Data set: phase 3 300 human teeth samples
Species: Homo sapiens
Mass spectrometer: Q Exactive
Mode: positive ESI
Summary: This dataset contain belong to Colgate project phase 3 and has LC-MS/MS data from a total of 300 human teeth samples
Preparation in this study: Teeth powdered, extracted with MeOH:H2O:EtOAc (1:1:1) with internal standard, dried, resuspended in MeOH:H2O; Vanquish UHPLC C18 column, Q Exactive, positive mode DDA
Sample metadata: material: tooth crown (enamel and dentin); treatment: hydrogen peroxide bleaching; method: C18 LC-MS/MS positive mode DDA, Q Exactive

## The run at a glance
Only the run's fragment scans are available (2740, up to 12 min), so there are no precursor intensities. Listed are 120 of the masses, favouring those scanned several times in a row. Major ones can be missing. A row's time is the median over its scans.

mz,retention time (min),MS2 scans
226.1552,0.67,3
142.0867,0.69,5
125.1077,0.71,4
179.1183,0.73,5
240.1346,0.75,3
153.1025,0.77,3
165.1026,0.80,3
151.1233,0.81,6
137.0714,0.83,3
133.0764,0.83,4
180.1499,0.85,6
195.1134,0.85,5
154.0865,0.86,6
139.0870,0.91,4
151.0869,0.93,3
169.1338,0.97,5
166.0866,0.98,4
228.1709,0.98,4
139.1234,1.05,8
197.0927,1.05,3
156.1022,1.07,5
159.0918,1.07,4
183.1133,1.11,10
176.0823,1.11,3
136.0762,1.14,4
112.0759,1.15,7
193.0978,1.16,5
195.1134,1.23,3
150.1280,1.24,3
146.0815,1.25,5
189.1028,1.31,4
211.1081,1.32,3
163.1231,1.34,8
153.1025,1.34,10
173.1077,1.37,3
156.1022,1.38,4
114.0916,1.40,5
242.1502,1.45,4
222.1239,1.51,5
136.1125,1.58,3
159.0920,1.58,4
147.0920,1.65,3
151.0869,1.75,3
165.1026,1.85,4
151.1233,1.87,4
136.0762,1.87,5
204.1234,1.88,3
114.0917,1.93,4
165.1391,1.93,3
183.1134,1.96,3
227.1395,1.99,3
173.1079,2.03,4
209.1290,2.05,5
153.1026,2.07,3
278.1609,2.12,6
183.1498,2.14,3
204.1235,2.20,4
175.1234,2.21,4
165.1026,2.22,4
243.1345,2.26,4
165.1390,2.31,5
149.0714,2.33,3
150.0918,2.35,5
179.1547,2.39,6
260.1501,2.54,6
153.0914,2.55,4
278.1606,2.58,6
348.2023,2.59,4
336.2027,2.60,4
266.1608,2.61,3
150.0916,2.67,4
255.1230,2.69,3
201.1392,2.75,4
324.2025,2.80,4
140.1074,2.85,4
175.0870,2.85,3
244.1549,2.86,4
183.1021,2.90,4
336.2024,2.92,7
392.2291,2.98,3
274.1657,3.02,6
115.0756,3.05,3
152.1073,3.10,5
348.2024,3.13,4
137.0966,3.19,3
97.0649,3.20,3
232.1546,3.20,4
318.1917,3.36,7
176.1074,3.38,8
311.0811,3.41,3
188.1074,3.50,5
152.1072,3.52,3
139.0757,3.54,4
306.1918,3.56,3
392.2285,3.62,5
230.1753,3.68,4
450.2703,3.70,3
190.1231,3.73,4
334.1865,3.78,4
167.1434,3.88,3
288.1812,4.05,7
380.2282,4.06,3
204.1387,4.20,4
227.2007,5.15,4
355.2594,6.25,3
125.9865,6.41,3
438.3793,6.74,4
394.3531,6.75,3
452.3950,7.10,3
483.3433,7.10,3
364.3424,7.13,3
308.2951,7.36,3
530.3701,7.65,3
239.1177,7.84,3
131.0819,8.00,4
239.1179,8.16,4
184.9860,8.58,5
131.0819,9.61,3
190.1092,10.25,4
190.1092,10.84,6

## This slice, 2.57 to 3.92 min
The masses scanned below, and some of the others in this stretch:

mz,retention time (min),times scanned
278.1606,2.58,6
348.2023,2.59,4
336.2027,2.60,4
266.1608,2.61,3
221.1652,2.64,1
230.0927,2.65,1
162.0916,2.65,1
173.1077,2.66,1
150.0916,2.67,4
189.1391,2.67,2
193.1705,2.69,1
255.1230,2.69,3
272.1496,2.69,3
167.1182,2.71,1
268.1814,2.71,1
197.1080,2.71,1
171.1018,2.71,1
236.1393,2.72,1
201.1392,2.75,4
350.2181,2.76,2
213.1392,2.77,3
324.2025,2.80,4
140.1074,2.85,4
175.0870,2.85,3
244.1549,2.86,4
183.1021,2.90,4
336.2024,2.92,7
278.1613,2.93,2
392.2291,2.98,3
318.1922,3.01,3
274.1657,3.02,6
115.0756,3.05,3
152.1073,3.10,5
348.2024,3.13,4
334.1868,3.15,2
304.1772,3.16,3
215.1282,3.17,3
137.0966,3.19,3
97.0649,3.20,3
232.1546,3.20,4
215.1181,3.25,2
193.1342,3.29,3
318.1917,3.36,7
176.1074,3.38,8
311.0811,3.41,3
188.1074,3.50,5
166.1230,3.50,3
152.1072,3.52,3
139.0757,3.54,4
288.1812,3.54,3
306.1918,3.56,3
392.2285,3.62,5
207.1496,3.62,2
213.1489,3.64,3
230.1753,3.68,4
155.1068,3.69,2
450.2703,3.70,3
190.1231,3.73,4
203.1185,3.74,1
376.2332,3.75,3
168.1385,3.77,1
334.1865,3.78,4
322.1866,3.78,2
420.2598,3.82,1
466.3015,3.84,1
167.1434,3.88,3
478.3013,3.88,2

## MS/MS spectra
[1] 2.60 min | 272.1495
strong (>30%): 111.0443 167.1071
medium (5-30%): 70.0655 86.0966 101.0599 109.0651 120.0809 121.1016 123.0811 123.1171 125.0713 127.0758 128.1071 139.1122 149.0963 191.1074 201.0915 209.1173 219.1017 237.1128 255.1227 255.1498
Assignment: Ion formula C13H22NO5+; adduct and structure open. Estimated probability 1.00.
Peak assignments:
101.0599 = C5H9O2+ loss of C8H13NO3
109.0651 = C7H9O+ loss of C6H13NO4
111.0443 = C6H7O2+ loss of C7H15NO3
121.1016 = C9H13+ loss of C4H9NO5
123.0811 = C8H11O+ loss of C5H11NO4
123.1171 = C9H15+ loss of C4H7NO5
127.0758 = C7H11O2+ loss of C6H11NO3
139.1122 = C9H15O+ loss of C4H7NO4
149.0963 = C10H13O+ loss of C3H9NO4
167.1071 = C10H15O2+ loss of C3H7NO3
191.1074 = C12H15O2+
201.0915 = C13H13O2+
209.1173 = C12H17O3+ loss of CH5NO2
219.1017 = C13H15O3+ loss of 2 H2O + NH3
237.1128 = C13H17O4+ loss of H2O + NH3
255.1227 = C13H19O5+ loss of NH3

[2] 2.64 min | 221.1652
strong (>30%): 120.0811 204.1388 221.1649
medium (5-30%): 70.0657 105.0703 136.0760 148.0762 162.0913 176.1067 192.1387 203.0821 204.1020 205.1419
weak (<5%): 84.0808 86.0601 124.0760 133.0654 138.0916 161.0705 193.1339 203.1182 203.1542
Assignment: Ion C13H21N2O+, likely [M+H]+ of C13H20N2O; structure open. Estimated probability 0.87.
Peak assignments:
70.0657 = C4H8N+ loss of C9H13NO
84.0808 = C5H10N+ loss of C8H11NO
86.0601 = C4H8NO+ loss of C9H13N
105.0703 = C8H9+ loss of C5H12N2O
120.0811 = C8H10N+ loss of C5H11NO
124.0760 = C7H10NO+ loss of C6H11N
133.0654 = C9H9O+ loss of C4H12N2
136.0760 = C8H10NO+ loss of C5H11N
138.0916 = C8H12NO+ loss of C5H9N
148.0762 = C9H10NO+ loss of C4H11N
162.0913 = C10H12NO+ loss of C3H9N
176.1067 = C11H14NO+ loss of C2H7N
192.1387 = C12H18NO+ loss of CH3N
193.1339 = C11H17N2O+ loss of C2H4
203.1542 = C13H19N2+ loss of H2O
204.1388 = C13H18NO+ loss of NH3
221.1649 = precursor

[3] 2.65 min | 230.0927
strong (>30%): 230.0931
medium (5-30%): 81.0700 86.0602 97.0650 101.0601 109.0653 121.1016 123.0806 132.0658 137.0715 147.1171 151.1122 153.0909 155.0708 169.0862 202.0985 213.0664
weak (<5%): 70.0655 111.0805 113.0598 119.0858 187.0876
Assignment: Neutral losses: NH3 to 213.0664, CO to 202.0985, HNCO to 187.0876. Fragments with one fitting formula: 155.0708 C8H11O3+, 151.1122 C10H15O+, 147.1171 C11H15+, 137.0715 C7H9N2O+, 123.0806 C8H11O+, 121.1016 C9H13+, 119.0858 C9H11+, 113.0598 C6H9O2+, 111.0805 C7H11O+, 109.0653 C7H9O+, 101.0601 C5H9O2+, 97.0650 C6H9O+, 86.0602 C4H8NO+, 81.0700 C6H9+, 70.0655 C4H8N+.

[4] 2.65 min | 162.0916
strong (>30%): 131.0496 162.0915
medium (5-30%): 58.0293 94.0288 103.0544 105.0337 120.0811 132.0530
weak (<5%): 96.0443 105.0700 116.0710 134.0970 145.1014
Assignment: Ion formula C10H12NO+; adduct and structure open. Estimated probability 1.00.
Peak assignments:
58.0293 = C2H4NO+ loss of C8H8
94.0288 = C5H4NO+ loss of C5H8
96.0443 = C5H6NO+ loss of C5H6
103.0544 = C8H7+ loss of C2H5NO
105.0337 = C7H5O+ loss of C3H7N
105.0700 = C8H9+ loss of C2H3NO
120.0811 = C8H10N+ loss of C2H2O
131.0496 = C9H7O+ loss of CH5N
134.0970 = C9H12N+ loss of CO
162.0915 = precursor

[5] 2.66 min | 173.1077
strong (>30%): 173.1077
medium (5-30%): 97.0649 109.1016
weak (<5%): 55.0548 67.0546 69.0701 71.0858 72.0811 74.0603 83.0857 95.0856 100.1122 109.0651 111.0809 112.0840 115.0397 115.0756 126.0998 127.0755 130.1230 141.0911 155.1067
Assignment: Tentative composition C11H13N2+. This scan alone may not settle the call.

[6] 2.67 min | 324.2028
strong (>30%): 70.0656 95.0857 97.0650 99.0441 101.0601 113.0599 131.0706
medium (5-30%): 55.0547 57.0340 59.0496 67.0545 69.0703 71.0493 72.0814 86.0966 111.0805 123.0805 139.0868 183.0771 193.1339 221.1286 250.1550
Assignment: Ion formula C14H30NO7+; adduct and structure open. Estimated probability 0.98.
Peak assignments:
55.0547 = C4H7+
57.0340 = C3H5O+
59.0496 = C3H7O+
67.0545 = C5H7+
69.0703 = C5H9+
71.0493 = C4H7O+
95.0857 = C7H11+
97.0650 = C6H9O+
99.0441 = C5H7O2+
101.0601 = C5H9O2+
111.0805 = C7H11O+
113.0599 = C6H9O2+
123.0805 = C8H11O+
131.0706 = C6H11O3+ loss of C8H19NO4

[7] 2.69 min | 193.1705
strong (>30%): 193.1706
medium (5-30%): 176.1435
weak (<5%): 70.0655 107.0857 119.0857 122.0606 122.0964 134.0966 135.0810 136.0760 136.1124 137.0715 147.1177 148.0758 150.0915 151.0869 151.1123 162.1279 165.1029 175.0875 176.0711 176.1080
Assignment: Tentative composition C12H21N2+. This spectrum alone may not be enough to confirm it.

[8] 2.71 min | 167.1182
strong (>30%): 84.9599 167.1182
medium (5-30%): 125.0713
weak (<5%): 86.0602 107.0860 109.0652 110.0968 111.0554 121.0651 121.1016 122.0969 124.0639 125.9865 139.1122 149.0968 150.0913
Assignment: Ion formula C9H15N2O+; adduct and structure open.

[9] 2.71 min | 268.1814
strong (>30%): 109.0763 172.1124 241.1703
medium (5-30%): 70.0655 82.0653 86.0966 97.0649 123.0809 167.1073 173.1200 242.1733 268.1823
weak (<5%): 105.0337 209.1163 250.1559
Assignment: Ion formula C17H22N3+; adduct and structure open. Estimated probability 0.99.
Peak assignments:
70.0655 = C4H8N+ loss of C13H14N2
82.0653 = C5H8N+ loss of C12H14N2
86.0966 = C5H12N+ loss of C12H10N2
109.0763 = C6H9N2+ loss of C11H13N
172.1124 = C12H14N+ loss of C5H8N2
173.1200 = C12H15N+•
241.1703 = C16H21N2+ loss of HCN
268.1823 = precursor

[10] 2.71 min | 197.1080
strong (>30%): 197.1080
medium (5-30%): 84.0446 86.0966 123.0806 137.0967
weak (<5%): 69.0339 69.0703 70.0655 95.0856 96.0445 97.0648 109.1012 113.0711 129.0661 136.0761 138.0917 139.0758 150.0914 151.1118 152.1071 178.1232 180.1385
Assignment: Fragments with one fitting formula: 109.1012 C8H13+, 95.0856 C7H11+, 69.0703 C5H9+.

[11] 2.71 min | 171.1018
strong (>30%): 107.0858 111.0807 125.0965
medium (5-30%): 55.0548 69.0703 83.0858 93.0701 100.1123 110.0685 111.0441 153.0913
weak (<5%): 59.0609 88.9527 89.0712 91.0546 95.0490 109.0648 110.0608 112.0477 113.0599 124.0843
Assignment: Ion C9H15O3+, likely [M+H]+ of C9H14O3; structure open. Estimated probability 0.94.
Peak assignments:
55.0548 = C4H7+ loss of C5H8O3
69.0703 = C5H9+ loss of C4H6O3
83.0858 = C6H11+ loss of C3H4O3
93.0701 = C7H9+ loss of C2H6O3
107.0858 = C8H11+ loss of CH2O2 + H2O
109.0648 = C7H9O+ loss of C2H6O2
111.0441 = C6H7O2+ loss of C3H8O
111.0807 = C7H11O+ loss of C2H4O2
113.0599 = C6H9O2+ loss of C3H6O
125.0965 = C8H13O+ loss of CH2O2
153.0913 = C9H13O2+ loss of H2O

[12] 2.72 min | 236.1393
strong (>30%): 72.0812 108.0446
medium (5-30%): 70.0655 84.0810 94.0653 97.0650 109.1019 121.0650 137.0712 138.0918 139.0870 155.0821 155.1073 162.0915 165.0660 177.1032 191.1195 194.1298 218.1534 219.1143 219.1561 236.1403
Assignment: Ion C12H18N3O2+, likely [M+H]+ of C12H17N3O2; structure open. Estimated probability 0.79.
Possible structures for C12H17N3O2 [M+H]+ (probability):
Cn1cccc1C(=O)NCC(=O)N1CCCC1 (in silico) (0.07)
Inidascamine, NC(C(=O)N1CCCC1)C(O)c1ccncc1 (0.04)
something else (0.89)
Peak assignments:
70.0655 = C4H8N+ loss of C8H10N2O2
72.0812 = C4H10N+ loss of C8H8N2O2
84.0810 = C5H10N+ loss of C7H8N2O2
94.0653 = C6H8N+ loss of C6H10N2O2
97.0650 = C6H9O+ loss of C6H9N3O
108.0446 = C6H6NO+ loss of C6H12N2O
109.1019 = C8H13+ loss of C4H5N3O2
121.0650 = C8H9O+ loss of C4H9N3O
137.0712 = C7H9N2O+ loss of C5H9NO
138.0918 = C8H12NO+ loss of C4H6N2O
139.0870 = C7H11N2O+ loss of C5H7NO
155.0821 = C7H11N2O2+ loss of C5H7N
155.1073 = C9H15O2+ loss of C3H3N3
162.0915 = C10H12NO+ loss of C2H6N2O
165.0660 = C8H9N2O2+ loss of C4H9N
177.1032 = C10H13N2O+ loss of C2H5NO
194.1298 = C10H16N3O+ loss of C2H2O
219.1143 = C12H15N2O2+ loss of NH3
236.1403 = precursor

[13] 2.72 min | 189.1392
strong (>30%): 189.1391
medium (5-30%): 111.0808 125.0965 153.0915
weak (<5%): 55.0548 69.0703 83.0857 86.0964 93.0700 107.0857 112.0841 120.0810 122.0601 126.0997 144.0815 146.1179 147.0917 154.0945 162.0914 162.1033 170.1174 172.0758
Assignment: Tentative composition C12H17N2+. This scan alone may not settle the call.

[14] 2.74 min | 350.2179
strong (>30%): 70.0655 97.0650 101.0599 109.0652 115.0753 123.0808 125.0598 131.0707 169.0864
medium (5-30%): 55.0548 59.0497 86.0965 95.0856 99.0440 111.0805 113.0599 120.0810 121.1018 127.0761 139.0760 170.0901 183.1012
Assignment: Ion formula C16H32NO7+; adduct and structure open. Estimated probability 1.00.
Peak assignments:
55.0548 = C4H7+
59.0497 = C3H7O+
95.0856 = C7H11+
97.0650 = C6H9O+
99.0440 = C5H7O2+
101.0599 = C5H9O2+
109.0652 = C7H9O+
111.0805 = C7H11O+
113.0599 = C6H9O2+
115.0753 = C6H11O2+
121.1018 = C9H13+
123.0808 = C8H11O+
125.0598 = C7H9O2+
127.0761 = C7H11O2+
131.0707 = C6H11O3+
139.0760 = C8H11O2+
169.0864 = C9H13O3+
183.1012 = C10H15O3+

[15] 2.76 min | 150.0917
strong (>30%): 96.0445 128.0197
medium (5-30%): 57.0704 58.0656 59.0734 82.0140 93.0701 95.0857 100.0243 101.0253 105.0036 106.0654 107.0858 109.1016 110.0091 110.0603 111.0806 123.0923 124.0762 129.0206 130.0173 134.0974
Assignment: Ion formula C9H12NO+; adduct and structure open. Estimated probability 0.93.
Peak assignments:
57.0704 = C4H9+ loss of C5H3NO
58.0656 = C3H8N+ loss of C6H4O
93.0701 = C7H9+ loss of C2H3NO
95.0857 = C7H11+ loss of C2HNO
96.0445 = C5H6NO+ loss of C4H6
106.0654 = C7H8N+ loss of C2H4O
107.0858 = C8H11+ loss of HNCO
110.0603 = C6H8NO+ loss of C3H4
111.0806 = C7H11O+ loss of C2HN
124.0762 = C7H10NO+ loss of C2H2

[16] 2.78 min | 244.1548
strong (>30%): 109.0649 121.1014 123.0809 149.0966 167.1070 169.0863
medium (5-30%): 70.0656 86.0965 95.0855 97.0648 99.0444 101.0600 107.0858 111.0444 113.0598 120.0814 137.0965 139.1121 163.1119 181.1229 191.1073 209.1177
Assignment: Ion formula C12H22NO4+; adduct and structure open. Estimated probability 1.00.
Peak assignments:
95.0855 = C7H11+ loss of C5H11NO4
97.0648 = C6H9O+ loss of C6H13NO3
99.0444 = C5H7O2+ loss of C7H15NO2
101.0600 = C5H9O2+ loss of C7H13NO2
107.0858 = C8H11+ loss of C4H11NO4
109.0649 = C7H9O+ loss of C5H13NO3
111.0444 = C6H7O2+ loss of C6H15NO2
113.0598 = C6H9O2+ loss of C6H13NO2
121.1014 = C9H13+ loss of C3H9NO4
123.0809 = C8H11O+ loss of C4H11NO3
137.0965 = C9H13O+ loss of C3H9NO3
139.1121 = C9H15O+ loss of C3H7NO3
149.0966 = C10H13O+
163.1119 = C11H15O+
167.1070 = C10H15O2+ loss of C2H7NO2
169.0863 = C9H13O3+ loss of C3H9NO
181.1229 = C11H17O2+ loss of CH5NO2
191.1073 = C12H15O2+ loss of 2 H2O + NH3
209.1177 = C12H17O3+ loss of H2O + NH3

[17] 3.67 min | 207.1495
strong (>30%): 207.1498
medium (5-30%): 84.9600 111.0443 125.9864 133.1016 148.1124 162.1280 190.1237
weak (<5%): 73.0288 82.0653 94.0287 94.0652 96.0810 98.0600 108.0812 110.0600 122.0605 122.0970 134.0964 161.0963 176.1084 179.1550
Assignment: Ion formula C12H19N2O+; adduct and structure open. Estimated probability 0.90.
Peak assignments:
82.0653 = C5H8N+ loss of C7H11NO
94.0287 = C5H4NO+ loss of C7H15N
94.0652 = C6H8N+ loss of C6H11NO
96.0810 = C6H10N+ loss of C6H9NO
98.0600 = C5H8NO+ loss of C7H11N
108.0812 = C7H10N+ loss of C5H9NO
110.0600 = C6H8NO+ loss of C6H11N
122.0605 = C7H8NO+ loss of C5H11N
122.0970 = C8H12N+ loss of C4H7NO
133.1016 = C10H13+ loss of C2H6N2O
134.0964 = C9H12N+ loss of C3H7NO
148.1124 = C10H14N+ loss of C2H5NO
161.0963 = C11H13O+ loss of CH6N2
162.1280 = C11H16N+ loss of CH3NO
176.1084 = C11H14NO+ loss of CH5N
179.1550 = C11H19N2+ loss of CO
190.1237 = C12H16NO+ loss of NH3
207.1498 = precursor

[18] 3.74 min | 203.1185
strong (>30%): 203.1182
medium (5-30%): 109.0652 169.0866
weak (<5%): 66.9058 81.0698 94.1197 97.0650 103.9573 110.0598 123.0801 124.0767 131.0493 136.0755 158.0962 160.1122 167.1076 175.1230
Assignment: Ion C12H15N2O+, likely [M+H]+ of C12H14N2O; structure open. This scan alone may not settle the call. Estimated probability 0.78.
Peak assignments:
81.0698 = C6H9+ loss of C6H6N2O
97.0650 = C6H9O+ loss of C6H6N2
109.0652 = C7H9O+ loss of C5H6N2
110.0598 = C6H8NO+ loss of C6H7N
123.0801 = C8H11O+ loss of C4H4N2
124.0767 = C7H10NO+ loss of C5H5N
131.0493 = C9H7O+ loss of C3H8N2
136.0755 = C8H10NO+ loss of C4H5N
158.0962 = C11H12N+ loss of CH3NO
160.1122 = C11H14N+ loss of HNCO
175.1230 = C11H15N2+ loss of CO
203.1182 = precursor

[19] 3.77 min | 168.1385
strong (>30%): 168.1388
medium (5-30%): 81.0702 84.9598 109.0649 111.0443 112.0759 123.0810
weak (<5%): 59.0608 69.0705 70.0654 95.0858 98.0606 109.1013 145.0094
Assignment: Ion C10H18NO+, likely [M+H]+ of C10H17NO; structure open. Estimated probability 0.87.
Peak assignments:
69.0705 = C5H9+ loss of C5H9NO
70.0654 = C4H8N+ loss of C6H10O
81.0702 = C6H9+ loss of C4H9NO
95.0858 = C7H11+ loss of C3H7NO
98.0606 = C5H8NO+ loss of C5H10
109.0649 = C7H9O+ loss of C3H9N
109.1013 = C8H13+ loss of C2H5NO
112.0759 = C6H10NO+ loss of C4H8
123.0810 = C8H11O+ loss of C2H7N
168.1388 = precursor

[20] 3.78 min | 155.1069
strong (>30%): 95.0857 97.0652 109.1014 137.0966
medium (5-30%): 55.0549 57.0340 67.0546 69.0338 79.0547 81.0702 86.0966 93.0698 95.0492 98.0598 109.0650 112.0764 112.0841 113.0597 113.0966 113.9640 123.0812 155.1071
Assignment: Neutral losses: H2O to 137.0966, CH2O2 to 109.1014, C2H6O to 109.0650, C2H4O2 to 95.0857. Fragments with one fitting formula: 137.0966 C9H13O+, 123.0812 C8H11O+, 113.0966 C7H13O+, 113.0597 C6H9O2+, 112.0764 C6H10NO+, 109.1014 C8H13+, 109.0650 C7H9O+, 97.0652 C6H9O+, 95.0857 C7H11+, 95.0492 C6H7O+, 93.0698 C7H9+, 86.0966 C5H12N+, 81.0702 C6H9+, 79.0547 C6H7+, 69.0338 C4H5O+, 67.0546 C5H7+, 57.0340 C3H5O+.

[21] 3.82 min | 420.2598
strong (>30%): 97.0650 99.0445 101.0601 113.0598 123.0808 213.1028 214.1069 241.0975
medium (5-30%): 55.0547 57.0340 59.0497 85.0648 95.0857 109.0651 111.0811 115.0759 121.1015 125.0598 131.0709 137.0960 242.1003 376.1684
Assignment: Ion C20H38NO8+, likely [M+NH4]+ of C20H34O8; structure open. Estimated probability 0.90.
Peak assignments:
55.0547 = C4H7+
57.0340 = C3H5O+
59.0497 = C3H7O+
85.0648 = C5H9O+
95.0857 = C7H11+
97.0650 = C6H9O+
99.0445 = C5H7O2+
101.0601 = C5H9O2+
109.0651 = C7H9O+
111.0811 = C7H11O+
113.0598 = C6H9O2+
115.0759 = C6H11O2+
121.1015 = C9H13+
123.0808 = C8H11O+
125.0598 = C7H9O2+
131.0709 = C6H11O3+
137.0960 = C9H13O+

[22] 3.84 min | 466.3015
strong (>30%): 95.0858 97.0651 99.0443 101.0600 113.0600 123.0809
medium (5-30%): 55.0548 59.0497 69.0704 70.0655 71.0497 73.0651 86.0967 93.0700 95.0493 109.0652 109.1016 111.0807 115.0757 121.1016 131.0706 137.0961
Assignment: Ion C22H44NO9+, likely [M+NH4]+ of C22H40O9; structure open. Estimated probability 0.89.
Peak assignments:
55.0548 = C4H7+
59.0497 = C3H7O+
69.0704 = C5H9+
71.0497 = C4H7O+
73.0651 = C4H9O+
93.0700 = C7H9+
95.0493 = C6H7O+
95.0858 = C7H11+
97.0651 = C6H9O+
99.0443 = C5H7O2+
101.0600 = C5H9O2+
109.0652 = C7H9O+
109.1016 = C8H13+
111.0807 = C7H11O+
113.0600 = C6H9O2+
115.0757 = C6H11O2+
121.1016 = C9H13+
123.0809 = C8H11O+
131.0706 = C6H11O3+
137.0961 = C9H13O+

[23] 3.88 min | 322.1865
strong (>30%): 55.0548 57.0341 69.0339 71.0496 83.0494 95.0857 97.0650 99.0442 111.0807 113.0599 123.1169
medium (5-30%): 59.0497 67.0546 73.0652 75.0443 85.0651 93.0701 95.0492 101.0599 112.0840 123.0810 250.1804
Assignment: Ion C14H28NO7+, likely [M+NH4]+ of C14H24O7; structure open. Estimated probability 0.74.
Peak assignments:
55.0548 = C4H7+
57.0341 = C3H5O+
59.0497 = C3H7O+
67.0546 = C5H7+
69.0339 = C4H5O+
71.0496 = C4H7O+
73.0652 = C4H9O+
75.0443 = C3H7O2+
83.0494 = C5H7O+
85.0651 = C5H9O+
93.0701 = C7H9+
95.0492 = C6H7O+
95.0857 = C7H11+
97.0650 = C6H9O+
99.0442 = C5H7O2+
101.0599 = C5H9O2+
111.0807 = C7H11O+
113.0599 = C6H9O2+
123.0810 = C8H11O+
123.1169 = C9H15+ loss of C5H13NO7

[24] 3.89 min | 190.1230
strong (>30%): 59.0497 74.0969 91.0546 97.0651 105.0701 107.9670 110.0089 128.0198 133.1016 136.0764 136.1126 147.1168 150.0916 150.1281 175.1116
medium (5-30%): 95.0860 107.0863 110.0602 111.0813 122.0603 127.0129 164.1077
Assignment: Ion formula C12H16NO+; adduct and structure open. This scan alone may not settle the call. Estimated probability 0.97.
Peak assignments:
59.0497 = C3H7O+ loss of C9H9N
74.0969 = C4H12N+ loss of C8H4O
91.0546 = C7H7+ loss of C5H9NO
95.0860 = C7H11+ loss of C5H5NO
97.0651 = C6H9O+ loss of C6H7N
105.0701 = C8H9+ loss of C4H7NO
107.0863 = C8H11+ loss of C4H5NO
110.0602 = C6H8NO+ loss of C6H8
111.0813 = C7H11O+ loss of C5H5N
122.0603 = C7H8NO+ loss of C5H8
133.1016 = C10H13+ loss of C2H3NO
136.0764 = C8H10NO+ loss of C4H6
136.1126 = C9H14N+ loss of C3H2O
147.1168 = C11H15+ loss of HNCO
150.0916 = C9H12NO+ loss of C3H4
164.1077 = C10H14NO+ loss of C2H2

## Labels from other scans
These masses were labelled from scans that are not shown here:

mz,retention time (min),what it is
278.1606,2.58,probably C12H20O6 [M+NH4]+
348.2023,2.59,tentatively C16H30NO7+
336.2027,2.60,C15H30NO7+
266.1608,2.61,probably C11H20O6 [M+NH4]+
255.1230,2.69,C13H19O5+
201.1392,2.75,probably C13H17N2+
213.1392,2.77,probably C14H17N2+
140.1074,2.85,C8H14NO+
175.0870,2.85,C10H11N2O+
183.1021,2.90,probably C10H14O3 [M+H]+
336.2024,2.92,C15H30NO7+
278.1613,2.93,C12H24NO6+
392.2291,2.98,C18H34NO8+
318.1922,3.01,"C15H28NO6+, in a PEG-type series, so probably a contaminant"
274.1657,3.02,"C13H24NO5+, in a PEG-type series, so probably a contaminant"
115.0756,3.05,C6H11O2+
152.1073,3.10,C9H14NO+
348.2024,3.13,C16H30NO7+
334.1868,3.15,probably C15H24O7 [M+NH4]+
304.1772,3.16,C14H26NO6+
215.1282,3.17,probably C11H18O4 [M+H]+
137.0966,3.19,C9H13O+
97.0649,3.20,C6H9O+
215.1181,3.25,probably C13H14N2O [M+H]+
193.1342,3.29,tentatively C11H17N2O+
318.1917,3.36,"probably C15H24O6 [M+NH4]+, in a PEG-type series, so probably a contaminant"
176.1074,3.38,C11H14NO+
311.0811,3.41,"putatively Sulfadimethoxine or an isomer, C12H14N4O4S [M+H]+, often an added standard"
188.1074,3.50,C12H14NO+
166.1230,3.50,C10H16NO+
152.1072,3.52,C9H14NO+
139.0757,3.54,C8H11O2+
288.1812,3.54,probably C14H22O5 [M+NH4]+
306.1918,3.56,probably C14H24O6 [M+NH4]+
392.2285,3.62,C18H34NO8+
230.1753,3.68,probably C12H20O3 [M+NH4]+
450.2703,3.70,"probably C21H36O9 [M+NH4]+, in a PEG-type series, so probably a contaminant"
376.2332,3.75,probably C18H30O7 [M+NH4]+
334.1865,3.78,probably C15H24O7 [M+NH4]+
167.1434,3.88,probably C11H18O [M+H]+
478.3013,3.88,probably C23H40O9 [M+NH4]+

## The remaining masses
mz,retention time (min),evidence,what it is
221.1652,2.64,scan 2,probably C13H20N2O [M+H]+
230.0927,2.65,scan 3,unknown
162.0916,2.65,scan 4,C10H12NO+
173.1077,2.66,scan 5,tentatively C11H13N2+
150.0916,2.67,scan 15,C9H12NO+
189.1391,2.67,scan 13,tentatively C12H17N2+
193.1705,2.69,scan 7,tentatively C12H21N2+
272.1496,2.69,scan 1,C13H22NO5+
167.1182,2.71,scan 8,probably C9H15N2O+
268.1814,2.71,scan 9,C17H22N3+
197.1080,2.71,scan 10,unknown
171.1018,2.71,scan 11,probably C9H14O3 [M+H]+
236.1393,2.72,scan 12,probably C12H17N3O2 [M+H]+
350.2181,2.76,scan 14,C16H32NO7+
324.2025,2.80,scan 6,C14H30NO7+
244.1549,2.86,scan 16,C12H22NO4+
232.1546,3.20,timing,probably [M+NH4]+ of the molecule that gives 215.1282 (C11H18O4)
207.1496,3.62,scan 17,C12H19N2O+
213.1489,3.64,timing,probably [M+H]+ of the molecule that gives 230.1753 (C12H20O3)
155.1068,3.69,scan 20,unknown
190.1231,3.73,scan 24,probably C12H16NO+
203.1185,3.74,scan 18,probably C12H14N2O [M+H]+
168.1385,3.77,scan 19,probably C10H17NO [M+H]+
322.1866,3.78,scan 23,probably C14H24O7 [M+NH4]+
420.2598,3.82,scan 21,probably C20H34O8 [M+NH4]+
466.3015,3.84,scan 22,probably C22H40O9 [M+NH4]+

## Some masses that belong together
- At 3.17 min, 2 masses probably come from one molecule, C11H18O4: 215.1282 [M+H]+ and 232.1546 [M+NH4]+.
- At 3.68 min, 2 masses probably come from one molecule, C12H20O3: 230.1753 [M+NH4]+ and 213.1489 [M+H]+.